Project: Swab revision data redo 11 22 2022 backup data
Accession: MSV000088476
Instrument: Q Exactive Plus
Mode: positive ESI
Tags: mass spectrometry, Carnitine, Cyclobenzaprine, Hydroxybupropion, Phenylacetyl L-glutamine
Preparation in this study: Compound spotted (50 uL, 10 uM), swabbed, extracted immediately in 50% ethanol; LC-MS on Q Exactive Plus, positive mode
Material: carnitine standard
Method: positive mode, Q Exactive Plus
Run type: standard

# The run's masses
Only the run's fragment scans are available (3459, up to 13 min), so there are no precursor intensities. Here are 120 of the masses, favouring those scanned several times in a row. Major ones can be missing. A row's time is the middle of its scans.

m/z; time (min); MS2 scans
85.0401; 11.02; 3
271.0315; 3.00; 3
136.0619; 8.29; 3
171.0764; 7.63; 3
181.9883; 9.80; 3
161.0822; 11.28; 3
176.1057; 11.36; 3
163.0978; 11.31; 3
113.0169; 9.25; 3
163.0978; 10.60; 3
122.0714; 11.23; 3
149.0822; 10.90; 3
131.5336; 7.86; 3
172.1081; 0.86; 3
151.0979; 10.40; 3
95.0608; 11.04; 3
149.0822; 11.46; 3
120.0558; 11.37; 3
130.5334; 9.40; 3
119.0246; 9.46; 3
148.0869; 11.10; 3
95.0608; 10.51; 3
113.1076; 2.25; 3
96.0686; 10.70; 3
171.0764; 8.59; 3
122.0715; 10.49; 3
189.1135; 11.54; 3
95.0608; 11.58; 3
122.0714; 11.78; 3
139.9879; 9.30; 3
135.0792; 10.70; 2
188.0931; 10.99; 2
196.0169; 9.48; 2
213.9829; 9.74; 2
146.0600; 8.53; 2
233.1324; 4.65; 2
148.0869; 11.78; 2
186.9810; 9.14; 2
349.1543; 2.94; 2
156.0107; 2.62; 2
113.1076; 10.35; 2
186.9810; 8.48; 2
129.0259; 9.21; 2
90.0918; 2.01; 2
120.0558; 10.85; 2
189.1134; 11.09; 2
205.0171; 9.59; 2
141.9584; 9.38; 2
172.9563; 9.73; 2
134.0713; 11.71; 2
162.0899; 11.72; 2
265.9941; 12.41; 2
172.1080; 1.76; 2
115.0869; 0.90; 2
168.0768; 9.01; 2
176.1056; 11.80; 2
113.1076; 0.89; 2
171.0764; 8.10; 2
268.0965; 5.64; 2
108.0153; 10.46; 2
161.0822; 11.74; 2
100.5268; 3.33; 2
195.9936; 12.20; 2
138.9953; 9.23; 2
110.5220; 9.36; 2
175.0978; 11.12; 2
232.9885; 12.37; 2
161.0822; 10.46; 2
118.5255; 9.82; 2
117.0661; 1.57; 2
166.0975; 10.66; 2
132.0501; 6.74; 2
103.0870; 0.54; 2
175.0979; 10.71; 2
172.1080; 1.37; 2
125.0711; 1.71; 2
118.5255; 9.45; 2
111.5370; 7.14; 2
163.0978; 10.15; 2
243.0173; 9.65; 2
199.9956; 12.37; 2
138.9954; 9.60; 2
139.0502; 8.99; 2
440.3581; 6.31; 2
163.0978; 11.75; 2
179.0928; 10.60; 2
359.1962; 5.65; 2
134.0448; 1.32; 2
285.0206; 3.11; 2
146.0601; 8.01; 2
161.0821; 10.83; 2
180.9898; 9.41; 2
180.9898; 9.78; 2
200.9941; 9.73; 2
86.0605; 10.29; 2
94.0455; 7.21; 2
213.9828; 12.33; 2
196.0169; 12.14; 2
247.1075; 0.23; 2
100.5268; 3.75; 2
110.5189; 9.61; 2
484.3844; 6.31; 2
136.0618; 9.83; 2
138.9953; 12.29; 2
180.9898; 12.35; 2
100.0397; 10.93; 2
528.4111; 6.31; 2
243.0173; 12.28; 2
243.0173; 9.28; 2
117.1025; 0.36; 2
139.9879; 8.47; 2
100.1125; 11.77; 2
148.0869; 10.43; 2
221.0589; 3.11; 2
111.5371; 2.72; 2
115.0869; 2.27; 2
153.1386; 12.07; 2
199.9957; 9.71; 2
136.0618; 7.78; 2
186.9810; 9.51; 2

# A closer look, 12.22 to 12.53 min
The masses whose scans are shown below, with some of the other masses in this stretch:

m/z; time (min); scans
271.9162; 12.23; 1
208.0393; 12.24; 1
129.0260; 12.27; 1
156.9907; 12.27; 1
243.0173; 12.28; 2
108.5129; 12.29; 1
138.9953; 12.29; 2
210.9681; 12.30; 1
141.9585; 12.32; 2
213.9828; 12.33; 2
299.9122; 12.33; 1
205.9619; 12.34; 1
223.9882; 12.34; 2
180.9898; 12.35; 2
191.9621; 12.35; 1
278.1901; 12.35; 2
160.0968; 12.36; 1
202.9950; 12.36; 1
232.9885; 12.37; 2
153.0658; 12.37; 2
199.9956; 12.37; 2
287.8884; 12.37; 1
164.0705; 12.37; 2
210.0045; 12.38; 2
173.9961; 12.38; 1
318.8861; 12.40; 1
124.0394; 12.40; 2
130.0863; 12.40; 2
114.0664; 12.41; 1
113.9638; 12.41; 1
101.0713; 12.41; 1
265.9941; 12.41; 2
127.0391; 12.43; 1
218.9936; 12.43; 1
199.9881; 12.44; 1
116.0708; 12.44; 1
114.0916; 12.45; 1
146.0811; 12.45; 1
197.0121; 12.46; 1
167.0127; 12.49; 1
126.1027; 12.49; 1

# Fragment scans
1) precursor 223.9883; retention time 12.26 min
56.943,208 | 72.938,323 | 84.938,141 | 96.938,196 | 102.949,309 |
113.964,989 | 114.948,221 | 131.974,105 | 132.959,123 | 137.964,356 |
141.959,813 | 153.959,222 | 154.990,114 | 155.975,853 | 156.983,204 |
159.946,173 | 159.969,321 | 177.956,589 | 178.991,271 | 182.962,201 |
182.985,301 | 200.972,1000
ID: Reads as inorganic or metal-containing ion. (p = 0.80)

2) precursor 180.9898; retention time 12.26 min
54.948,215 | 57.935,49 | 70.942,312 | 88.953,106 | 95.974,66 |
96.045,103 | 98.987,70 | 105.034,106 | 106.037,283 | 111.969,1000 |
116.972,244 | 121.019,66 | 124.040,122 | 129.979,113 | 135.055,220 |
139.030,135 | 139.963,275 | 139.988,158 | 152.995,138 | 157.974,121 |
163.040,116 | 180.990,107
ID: Reads as inorganic or metal-containing ion. (p = 0.80)

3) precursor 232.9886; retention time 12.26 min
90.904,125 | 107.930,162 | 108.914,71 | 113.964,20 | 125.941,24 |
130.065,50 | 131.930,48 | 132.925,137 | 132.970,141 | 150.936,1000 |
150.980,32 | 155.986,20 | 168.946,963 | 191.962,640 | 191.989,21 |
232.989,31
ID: Reads as inorganic or metal-containing ion. (p = 0.80)

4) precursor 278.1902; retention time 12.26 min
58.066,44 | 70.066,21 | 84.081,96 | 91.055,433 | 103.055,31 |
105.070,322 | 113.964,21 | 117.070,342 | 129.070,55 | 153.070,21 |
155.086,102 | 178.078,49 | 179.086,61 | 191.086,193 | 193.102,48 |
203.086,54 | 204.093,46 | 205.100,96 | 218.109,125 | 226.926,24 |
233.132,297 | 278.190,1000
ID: Putatively Amitriptyline (C20H23N, [M+H]+): CN(C)CCC=C1c2ccccc2CCc2ccccc21.
Assigned peaks:
58.066 C3H8N+ dimethyliminium
84.081 C5H10N+ (loss of C15H14)
91.055 C7H7+ benzyl/tropylium
103.055 C8H7+ (loss of C12H17N)
105.070 C8H9+ (loss of C12H15N)
117.070 C9H9+ (loss of C11H15N)
129.070 C10H9+ (loss of C10H15N)
155.086 C12H11+ (loss of C8H13N)
178.078 C14H10+•
179.086 C14H11+ (loss of C6H13N)
191.086 C15H11+ (loss of C5H13N)
193.102 C15H13+ (loss of C5H11N)
204.093 C16H12+•
205.100 C16H13+ (loss of C4H11N)
218.109 C17H14+•
233.132 C18H17+ (loss of C2H7N)
278.190 C20H24N+ precursor

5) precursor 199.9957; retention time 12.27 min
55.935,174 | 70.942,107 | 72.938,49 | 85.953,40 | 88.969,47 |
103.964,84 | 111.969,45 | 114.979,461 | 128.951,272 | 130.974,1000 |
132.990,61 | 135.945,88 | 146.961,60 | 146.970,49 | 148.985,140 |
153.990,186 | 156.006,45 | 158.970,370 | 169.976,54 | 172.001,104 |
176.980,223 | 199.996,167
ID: Reads as inorganic or metal-containing ion. (p = 0.80)

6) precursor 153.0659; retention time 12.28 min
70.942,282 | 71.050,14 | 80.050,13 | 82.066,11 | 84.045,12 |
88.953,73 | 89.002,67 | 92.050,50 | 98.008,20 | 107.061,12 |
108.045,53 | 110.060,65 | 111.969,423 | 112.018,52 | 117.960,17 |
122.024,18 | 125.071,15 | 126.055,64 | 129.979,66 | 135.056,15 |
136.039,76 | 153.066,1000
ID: Ion formula C7H9N2O2+; adduct and structure open.

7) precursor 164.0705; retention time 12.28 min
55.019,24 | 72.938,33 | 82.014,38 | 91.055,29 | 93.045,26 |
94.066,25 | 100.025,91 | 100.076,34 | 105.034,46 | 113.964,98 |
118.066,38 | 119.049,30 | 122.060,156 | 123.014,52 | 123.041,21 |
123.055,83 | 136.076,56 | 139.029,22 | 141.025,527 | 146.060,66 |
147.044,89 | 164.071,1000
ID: Ion C9H10NO2+, likely [M+H]+ of C9H9NO2; structure open.

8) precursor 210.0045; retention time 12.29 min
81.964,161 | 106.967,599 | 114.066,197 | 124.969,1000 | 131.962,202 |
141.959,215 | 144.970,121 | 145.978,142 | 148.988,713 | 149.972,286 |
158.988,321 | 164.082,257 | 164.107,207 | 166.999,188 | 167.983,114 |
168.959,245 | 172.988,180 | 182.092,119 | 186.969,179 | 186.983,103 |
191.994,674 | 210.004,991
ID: Reads as inorganic or metal-containing ion. (p = 0.80)

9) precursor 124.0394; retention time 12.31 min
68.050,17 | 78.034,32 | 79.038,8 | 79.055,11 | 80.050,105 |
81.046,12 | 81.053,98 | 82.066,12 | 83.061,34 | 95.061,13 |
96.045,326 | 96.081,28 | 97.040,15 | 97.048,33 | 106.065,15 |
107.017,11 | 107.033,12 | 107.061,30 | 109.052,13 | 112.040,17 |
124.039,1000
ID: Likely nicotinic acid, O=C(O)c1cccnc1 (C6H5NO2, [M+H]+). (p = 0.86).
Candidates for C6H5NO2 [M+H]+, with the chance of each:
nicotinic acid, O=C(O)c1cccnc1 (86%)
something else (14%)
Assigned peaks:
68.050 C4H6N+ (loss of C2O2)
78.034 C5H4N+ (loss of CH2O2)
80.050 C5H6N+ (loss of CO2)
96.045 C5H6NO+ (loss of CO)
124.039 C6H6NO2+ precursor

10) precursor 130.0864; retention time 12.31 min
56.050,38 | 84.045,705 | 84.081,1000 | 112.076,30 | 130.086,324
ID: Tentatively Pipecolic acid, O=C(O)C1CCCCN1 (C6H11NO2, [M+H]+). (p = 0.70).
Candidates for C6H11NO2 [M+H]+, with the chance of each:
Pipecolic acid, O=C(O)C1CCCCN1 (70%)
something else (30%)
Assigned peaks:
84.045 C4H6NO+ (loss of C2H6O)
84.081 C5H10N+ (loss of CH2O2)
130.086 C6H12NO2+ precursor

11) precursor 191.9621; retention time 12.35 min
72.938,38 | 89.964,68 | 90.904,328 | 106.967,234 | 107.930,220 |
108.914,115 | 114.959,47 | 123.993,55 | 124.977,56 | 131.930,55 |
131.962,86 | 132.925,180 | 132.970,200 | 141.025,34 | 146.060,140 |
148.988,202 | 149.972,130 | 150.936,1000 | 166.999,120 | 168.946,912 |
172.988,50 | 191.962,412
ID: Likely iron adduct ion: FeC3H7N3OCl+. (p = 0.85)

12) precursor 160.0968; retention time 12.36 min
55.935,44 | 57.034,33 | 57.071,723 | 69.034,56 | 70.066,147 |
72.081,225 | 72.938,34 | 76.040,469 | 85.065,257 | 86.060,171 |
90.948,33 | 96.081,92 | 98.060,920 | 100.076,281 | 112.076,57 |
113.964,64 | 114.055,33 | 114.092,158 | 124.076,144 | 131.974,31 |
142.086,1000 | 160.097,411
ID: Ion C7H14NO3+, likely [M+H]+ of C7H13NO3; structure open. (p = 0.97).
Assigned peaks:
57.071 C4H9+ (loss of C3H5NO3)
69.034 C4H5O+ (loss of C3H9NO2)
70.066 C4H8N+ (loss of C3H6O3)
72.081 C4H10N+ (loss of C3H4O3)
76.040 C2H6NO2+ (loss of C5H8O)
85.065 C5H9O+ (loss of C2H5NO2)
86.060 C4H8NO+ (loss of C3H6O2)
96.081 C6H10N+ (loss of CH2O2 + H2O)
98.060 C5H8NO+ (loss of C2H6O2)
100.076 C5H10NO+ (loss of C2H4O2)
112.076 C6H10NO+ (loss of CH4O2)
114.092 C6H12NO+ (loss of CH2O2)
124.076 C7H10NO+ (loss of 2 H2O)
142.086 C7H12NO2+ (loss of H2O)
160.097 C7H14NO3+ precursor

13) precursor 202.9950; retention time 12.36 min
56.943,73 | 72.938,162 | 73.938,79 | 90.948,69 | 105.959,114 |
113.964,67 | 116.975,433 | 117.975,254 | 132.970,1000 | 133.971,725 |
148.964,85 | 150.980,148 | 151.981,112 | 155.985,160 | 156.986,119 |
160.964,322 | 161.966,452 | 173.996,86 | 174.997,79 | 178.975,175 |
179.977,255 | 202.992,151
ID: Reads as inorganic or metal-containing ion. (p = 0.80)

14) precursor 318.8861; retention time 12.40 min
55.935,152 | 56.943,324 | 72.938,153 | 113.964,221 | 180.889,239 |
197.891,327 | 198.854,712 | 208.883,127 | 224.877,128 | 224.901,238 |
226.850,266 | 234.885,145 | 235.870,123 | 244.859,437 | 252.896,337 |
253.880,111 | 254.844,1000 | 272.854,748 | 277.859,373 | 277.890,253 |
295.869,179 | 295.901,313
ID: Reads as inorganic or metal-containing ion. (p = 0.80)

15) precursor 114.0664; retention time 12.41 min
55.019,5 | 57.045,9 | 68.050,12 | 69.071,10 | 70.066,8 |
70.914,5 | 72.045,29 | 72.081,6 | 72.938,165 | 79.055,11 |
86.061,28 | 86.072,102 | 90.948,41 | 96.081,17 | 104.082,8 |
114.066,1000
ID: Likely Creatinine, CN1CC(=O)NC1=N (C4H7N3O, [M+H]+).

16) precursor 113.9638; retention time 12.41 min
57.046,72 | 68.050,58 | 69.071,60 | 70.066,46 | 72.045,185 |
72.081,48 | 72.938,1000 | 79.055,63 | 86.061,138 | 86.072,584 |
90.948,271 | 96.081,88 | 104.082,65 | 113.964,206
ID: Likely iron adduct ion: FeC2H4NO+. (p = 0.97)

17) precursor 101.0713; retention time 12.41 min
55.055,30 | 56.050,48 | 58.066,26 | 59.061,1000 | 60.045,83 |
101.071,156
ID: Ion C4H9N2O+, likely [M+H]+ of C4H8N2O; structure open. (p = 0.82).
Candidates for C4H8N2O [M+H]+, with the chance of each:
N-(1-aminoethylidene)acetamide, CC(=O)N=C(C)N (10%)
N-(methyliminomethyl)acetamide, CN=CNC(C)=O (5%)
something else (85%)
Assigned peaks:
56.050 C3H6N+ (loss of CH3NO)
59.061 C2H7N2+ (loss of C2H2O)
60.045 C2H6NO+ (loss of C2H3N)
101.071 C4H9N2O+ precursor

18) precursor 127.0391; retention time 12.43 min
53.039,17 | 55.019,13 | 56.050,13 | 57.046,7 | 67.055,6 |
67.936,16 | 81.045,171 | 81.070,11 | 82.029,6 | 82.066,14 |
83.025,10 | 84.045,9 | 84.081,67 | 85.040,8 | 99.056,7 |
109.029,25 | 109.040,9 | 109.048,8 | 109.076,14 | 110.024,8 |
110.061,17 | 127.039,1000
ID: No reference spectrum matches. No confident formula. Losses from the precursor: H2O to 109.029. Fragments with one fitting formula: 83.025 C3H3N2O+, 81.045 C4H5N2+, 55.019 C3H3O+, 53.039 C4H5+.

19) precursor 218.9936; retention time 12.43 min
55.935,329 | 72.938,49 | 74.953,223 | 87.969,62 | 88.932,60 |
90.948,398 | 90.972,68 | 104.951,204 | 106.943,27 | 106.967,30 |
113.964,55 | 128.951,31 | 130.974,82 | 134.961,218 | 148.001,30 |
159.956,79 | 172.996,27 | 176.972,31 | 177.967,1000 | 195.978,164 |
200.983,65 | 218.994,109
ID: Reads as inorganic or metal-containing ion. (p = 0.65)

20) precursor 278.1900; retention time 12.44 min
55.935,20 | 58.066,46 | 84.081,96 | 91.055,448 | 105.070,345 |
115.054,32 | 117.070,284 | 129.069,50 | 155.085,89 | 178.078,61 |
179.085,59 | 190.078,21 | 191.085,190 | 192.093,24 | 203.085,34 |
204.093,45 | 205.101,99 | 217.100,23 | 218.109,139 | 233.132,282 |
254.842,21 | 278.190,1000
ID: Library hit: Amitriptyline; C20H23N; [M+H]+; CN(C)CCC=C1c2ccccc2CCc2ccccc21.
Assigned peaks:
58.066 C3H8N+ dimethyliminium
84.081 C5H10N+ (loss of C15H14)
91.055 C7H7+ benzyl/tropylium
105.070 C8H9+ (loss of C12H15N)
115.054 C9H7+ (loss of C11H17N)
117.070 C9H9+ (loss of C11H15N)
129.069 C10H9+ (loss of C10H15N)
155.085 C12H11+ (loss of C8H13N)
178.078 C14H10+•
179.085 C14H11+ (loss of C6H13N)
191.085 C15H11+ (loss of C5H13N)
204.093 C16H12+•
205.101 C16H13+ (loss of C4H11N)
218.109 C17H14+•
233.132 C18H17+ (loss of C2H7N)
278.190 C20H24N+ precursor

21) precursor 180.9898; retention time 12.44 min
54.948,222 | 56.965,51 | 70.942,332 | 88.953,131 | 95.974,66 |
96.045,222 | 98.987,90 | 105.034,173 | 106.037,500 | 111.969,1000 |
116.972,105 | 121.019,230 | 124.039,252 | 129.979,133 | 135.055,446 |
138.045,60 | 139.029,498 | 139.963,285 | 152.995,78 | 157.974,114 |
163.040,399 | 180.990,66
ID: Reads as inorganic or metal-containing ion. (p = 0.80)

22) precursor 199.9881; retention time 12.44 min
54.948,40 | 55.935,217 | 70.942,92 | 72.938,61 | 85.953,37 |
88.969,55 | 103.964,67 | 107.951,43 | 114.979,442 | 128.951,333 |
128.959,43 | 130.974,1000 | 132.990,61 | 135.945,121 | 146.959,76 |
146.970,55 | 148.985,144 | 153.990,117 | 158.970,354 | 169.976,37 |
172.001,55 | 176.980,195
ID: Reads as inorganic or metal-containing ion. (p = 0.65)

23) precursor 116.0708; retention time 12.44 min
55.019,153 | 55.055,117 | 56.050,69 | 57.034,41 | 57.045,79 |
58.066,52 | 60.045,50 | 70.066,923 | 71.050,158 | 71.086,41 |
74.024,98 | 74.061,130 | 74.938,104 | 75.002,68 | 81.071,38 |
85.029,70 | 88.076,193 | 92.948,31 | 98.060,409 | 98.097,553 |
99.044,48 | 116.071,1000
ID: Ion formula C5H10NO2+; adduct and structure open. (p = 1.00).
Assigned peaks:
55.019 C3H3O+ (loss of C2H7NO)
55.055 C4H7+ (loss of CH3NO2)
56.050 C3H6N+ (loss of C2H4O2)
57.034 C3H5O+ (loss of C2H5NO)
58.066 C3H8N+ (loss of C2H2O2)
60.045 C2H6NO+ (loss of C3H4O)
70.066 C4H8N+ (loss of CH2O2)
71.050 C4H7O+ (loss of CH3NO)
74.024 C2H4NO2+ (loss of C3H6)
74.061 C3H8NO+ (loss of C2H2O)
85.029 C4H5O2+ (loss of CH5N)
88.076 C4H10NO+ (loss of CO)
98.060 C5H8NO+ (loss of H2O)
99.044 C5H7O2+ (loss of NH3)
116.071 C5H10NO2+ precursor

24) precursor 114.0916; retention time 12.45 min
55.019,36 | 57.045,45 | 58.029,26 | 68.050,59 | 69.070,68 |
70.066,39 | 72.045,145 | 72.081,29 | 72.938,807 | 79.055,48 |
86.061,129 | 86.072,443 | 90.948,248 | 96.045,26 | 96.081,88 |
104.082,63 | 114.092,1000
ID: Ion formula C6H12NO+; adduct and structure open.

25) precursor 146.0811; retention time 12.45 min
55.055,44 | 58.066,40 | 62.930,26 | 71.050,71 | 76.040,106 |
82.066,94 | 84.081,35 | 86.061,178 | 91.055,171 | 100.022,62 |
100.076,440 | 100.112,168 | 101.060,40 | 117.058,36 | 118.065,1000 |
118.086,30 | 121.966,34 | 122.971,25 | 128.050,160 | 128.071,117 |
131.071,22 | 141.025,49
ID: Ion C6H12NO3+, likely [M+H]+ of C6H11NO3; structure open.

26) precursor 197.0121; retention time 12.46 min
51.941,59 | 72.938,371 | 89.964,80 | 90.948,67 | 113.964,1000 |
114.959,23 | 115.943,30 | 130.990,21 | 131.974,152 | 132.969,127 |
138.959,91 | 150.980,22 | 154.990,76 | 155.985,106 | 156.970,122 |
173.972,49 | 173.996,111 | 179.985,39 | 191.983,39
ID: Reads as inorganic or metal-containing ion. (p = 0.80)

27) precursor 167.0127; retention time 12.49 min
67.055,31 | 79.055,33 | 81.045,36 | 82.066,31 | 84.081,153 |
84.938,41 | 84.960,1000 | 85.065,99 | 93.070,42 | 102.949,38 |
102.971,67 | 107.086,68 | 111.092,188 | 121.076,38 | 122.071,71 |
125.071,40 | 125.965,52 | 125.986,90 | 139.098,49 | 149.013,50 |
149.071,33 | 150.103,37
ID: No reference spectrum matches. No confident formula.

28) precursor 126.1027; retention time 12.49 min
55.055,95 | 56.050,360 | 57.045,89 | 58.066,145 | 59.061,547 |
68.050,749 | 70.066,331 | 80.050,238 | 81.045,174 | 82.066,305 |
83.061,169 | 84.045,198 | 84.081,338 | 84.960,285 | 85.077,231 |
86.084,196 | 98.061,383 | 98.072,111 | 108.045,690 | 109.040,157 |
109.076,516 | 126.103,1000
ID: Ion formula C6H12N3+; adduct and structure open. (p = 0.99).
Assigned peaks:
55.055 C4H7+ (loss of C2H5N3)
56.050 C3H6N+ (loss of C3H6N2)
57.045 C2H5N2+ (loss of C4H7N)
58.066 C3H8N+ (loss of C3H4N2)
59.061 C2H7N2+ (loss of C4H5N)
68.050 C4H6N+ (loss of C2H6N2)
70.066 C4H8N+ (loss of C2H4N2)
80.050 C5H6N+ (loss of CH6N2)
81.045 C4H5N2+ (loss of C2H7N)
82.066 C5H8N+ (loss of CH4N2)
83.061 C4H7N2+ (loss of C2H5N)
84.081 C5H10N+ (loss of CH2N2)
85.077 C4H9N2+ (loss of C2H3N)
98.072 C4H8N3+ (loss of C2H4)
109.076 C6H9N2+ (loss of NH3)
126.103 C6H12N3+ precursor

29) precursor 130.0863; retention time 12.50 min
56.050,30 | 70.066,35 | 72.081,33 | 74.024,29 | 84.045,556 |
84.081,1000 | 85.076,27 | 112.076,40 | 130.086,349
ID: Tentatively Pipecolic acid, O=C(O)C1CCCCN1 (C6H11NO2, [M+H]+). (p = 0.69).
Candidates for C6H11NO2 [M+H]+, with the chance of each:
Pipecolic acid, O=C(O)C1CCCCN1 (69%)
something else (31%)
Assigned peaks:
84.045 C4H6NO+ (loss of C2H6O)
84.081 C5H10N+ (loss of CH2O2)
112.076 C6H10NO+ (loss of H2O)
130.086 C6H12NO2+ precursor

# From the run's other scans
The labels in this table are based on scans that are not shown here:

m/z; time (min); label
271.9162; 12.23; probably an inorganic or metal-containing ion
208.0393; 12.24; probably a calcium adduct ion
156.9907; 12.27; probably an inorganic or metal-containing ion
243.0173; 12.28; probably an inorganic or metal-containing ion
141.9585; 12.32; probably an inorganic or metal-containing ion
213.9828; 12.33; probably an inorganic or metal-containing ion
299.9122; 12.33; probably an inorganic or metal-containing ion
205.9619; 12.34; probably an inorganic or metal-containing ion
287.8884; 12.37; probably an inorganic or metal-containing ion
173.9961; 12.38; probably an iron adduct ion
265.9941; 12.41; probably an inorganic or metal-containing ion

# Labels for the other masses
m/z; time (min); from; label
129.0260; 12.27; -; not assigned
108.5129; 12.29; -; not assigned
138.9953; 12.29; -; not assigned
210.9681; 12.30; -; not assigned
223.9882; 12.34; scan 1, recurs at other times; probably an inorganic or metal-containing ion (perhaps background, or a peak's tail)
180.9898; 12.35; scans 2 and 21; probably an inorganic or metal-containing ion
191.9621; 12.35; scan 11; probably an iron adduct ion
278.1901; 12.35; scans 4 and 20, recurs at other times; putatively Amitriptyline, C20H23N [M+H]+ (perhaps background, or a peak's tail)
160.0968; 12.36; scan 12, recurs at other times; probably C7H13NO3 [M+H]+ (perhaps background, or a peak's tail)
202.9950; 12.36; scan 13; probably an inorganic or metal-containing ion
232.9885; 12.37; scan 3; probably an inorganic or metal-containing ion
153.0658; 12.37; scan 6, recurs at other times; probably C7H9N2O2+ (perhaps background, or a peak's tail)
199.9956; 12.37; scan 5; probably an inorganic or metal-containing ion
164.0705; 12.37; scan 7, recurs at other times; probably C9H9NO2 [M+H]+ (perhaps background, or a peak's tail)
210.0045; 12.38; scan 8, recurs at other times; probably an inorganic or metal-containing ion (perhaps background, or a peak's tail)
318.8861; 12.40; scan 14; probably an inorganic or metal-containing ion
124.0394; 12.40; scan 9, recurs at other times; likely nicotinic acid, C6H5NO2 [M+H]+ (perhaps background, or a peak's tail)
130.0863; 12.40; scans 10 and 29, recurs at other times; tentatively Pipecolic acid, C6H11NO2 [M+H]+ (perhaps background, or a peak's tail)
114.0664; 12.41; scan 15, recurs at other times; likely Creatinine, C4H7N3O [M+H]+ (perhaps background, or a peak's tail)
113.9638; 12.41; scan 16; probably an iron adduct ion
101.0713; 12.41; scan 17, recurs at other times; probably C4H8N2O [M+H]+ (perhaps background, or a peak's tail)
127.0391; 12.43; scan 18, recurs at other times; not assigned (perhaps background, or a peak's tail)
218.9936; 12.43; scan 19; probably an inorganic or metal-containing ion
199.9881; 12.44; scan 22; probably an inorganic or metal-containing ion
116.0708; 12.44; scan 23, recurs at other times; C5H10NO2+ (perhaps background, or a peak's tail)
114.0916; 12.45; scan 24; probably C6H12NO+
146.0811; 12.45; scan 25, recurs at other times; probably C6H11NO3 [M+H]+ (perhaps background, or a peak's tail)
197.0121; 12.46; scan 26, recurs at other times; probably an inorganic or metal-containing ion (perhaps background, or a peak's tail)
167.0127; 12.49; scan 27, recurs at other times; not assigned (perhaps background, or a peak's tail)
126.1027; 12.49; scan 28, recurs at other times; C6H12N3+ (perhaps background, or a peak's tail)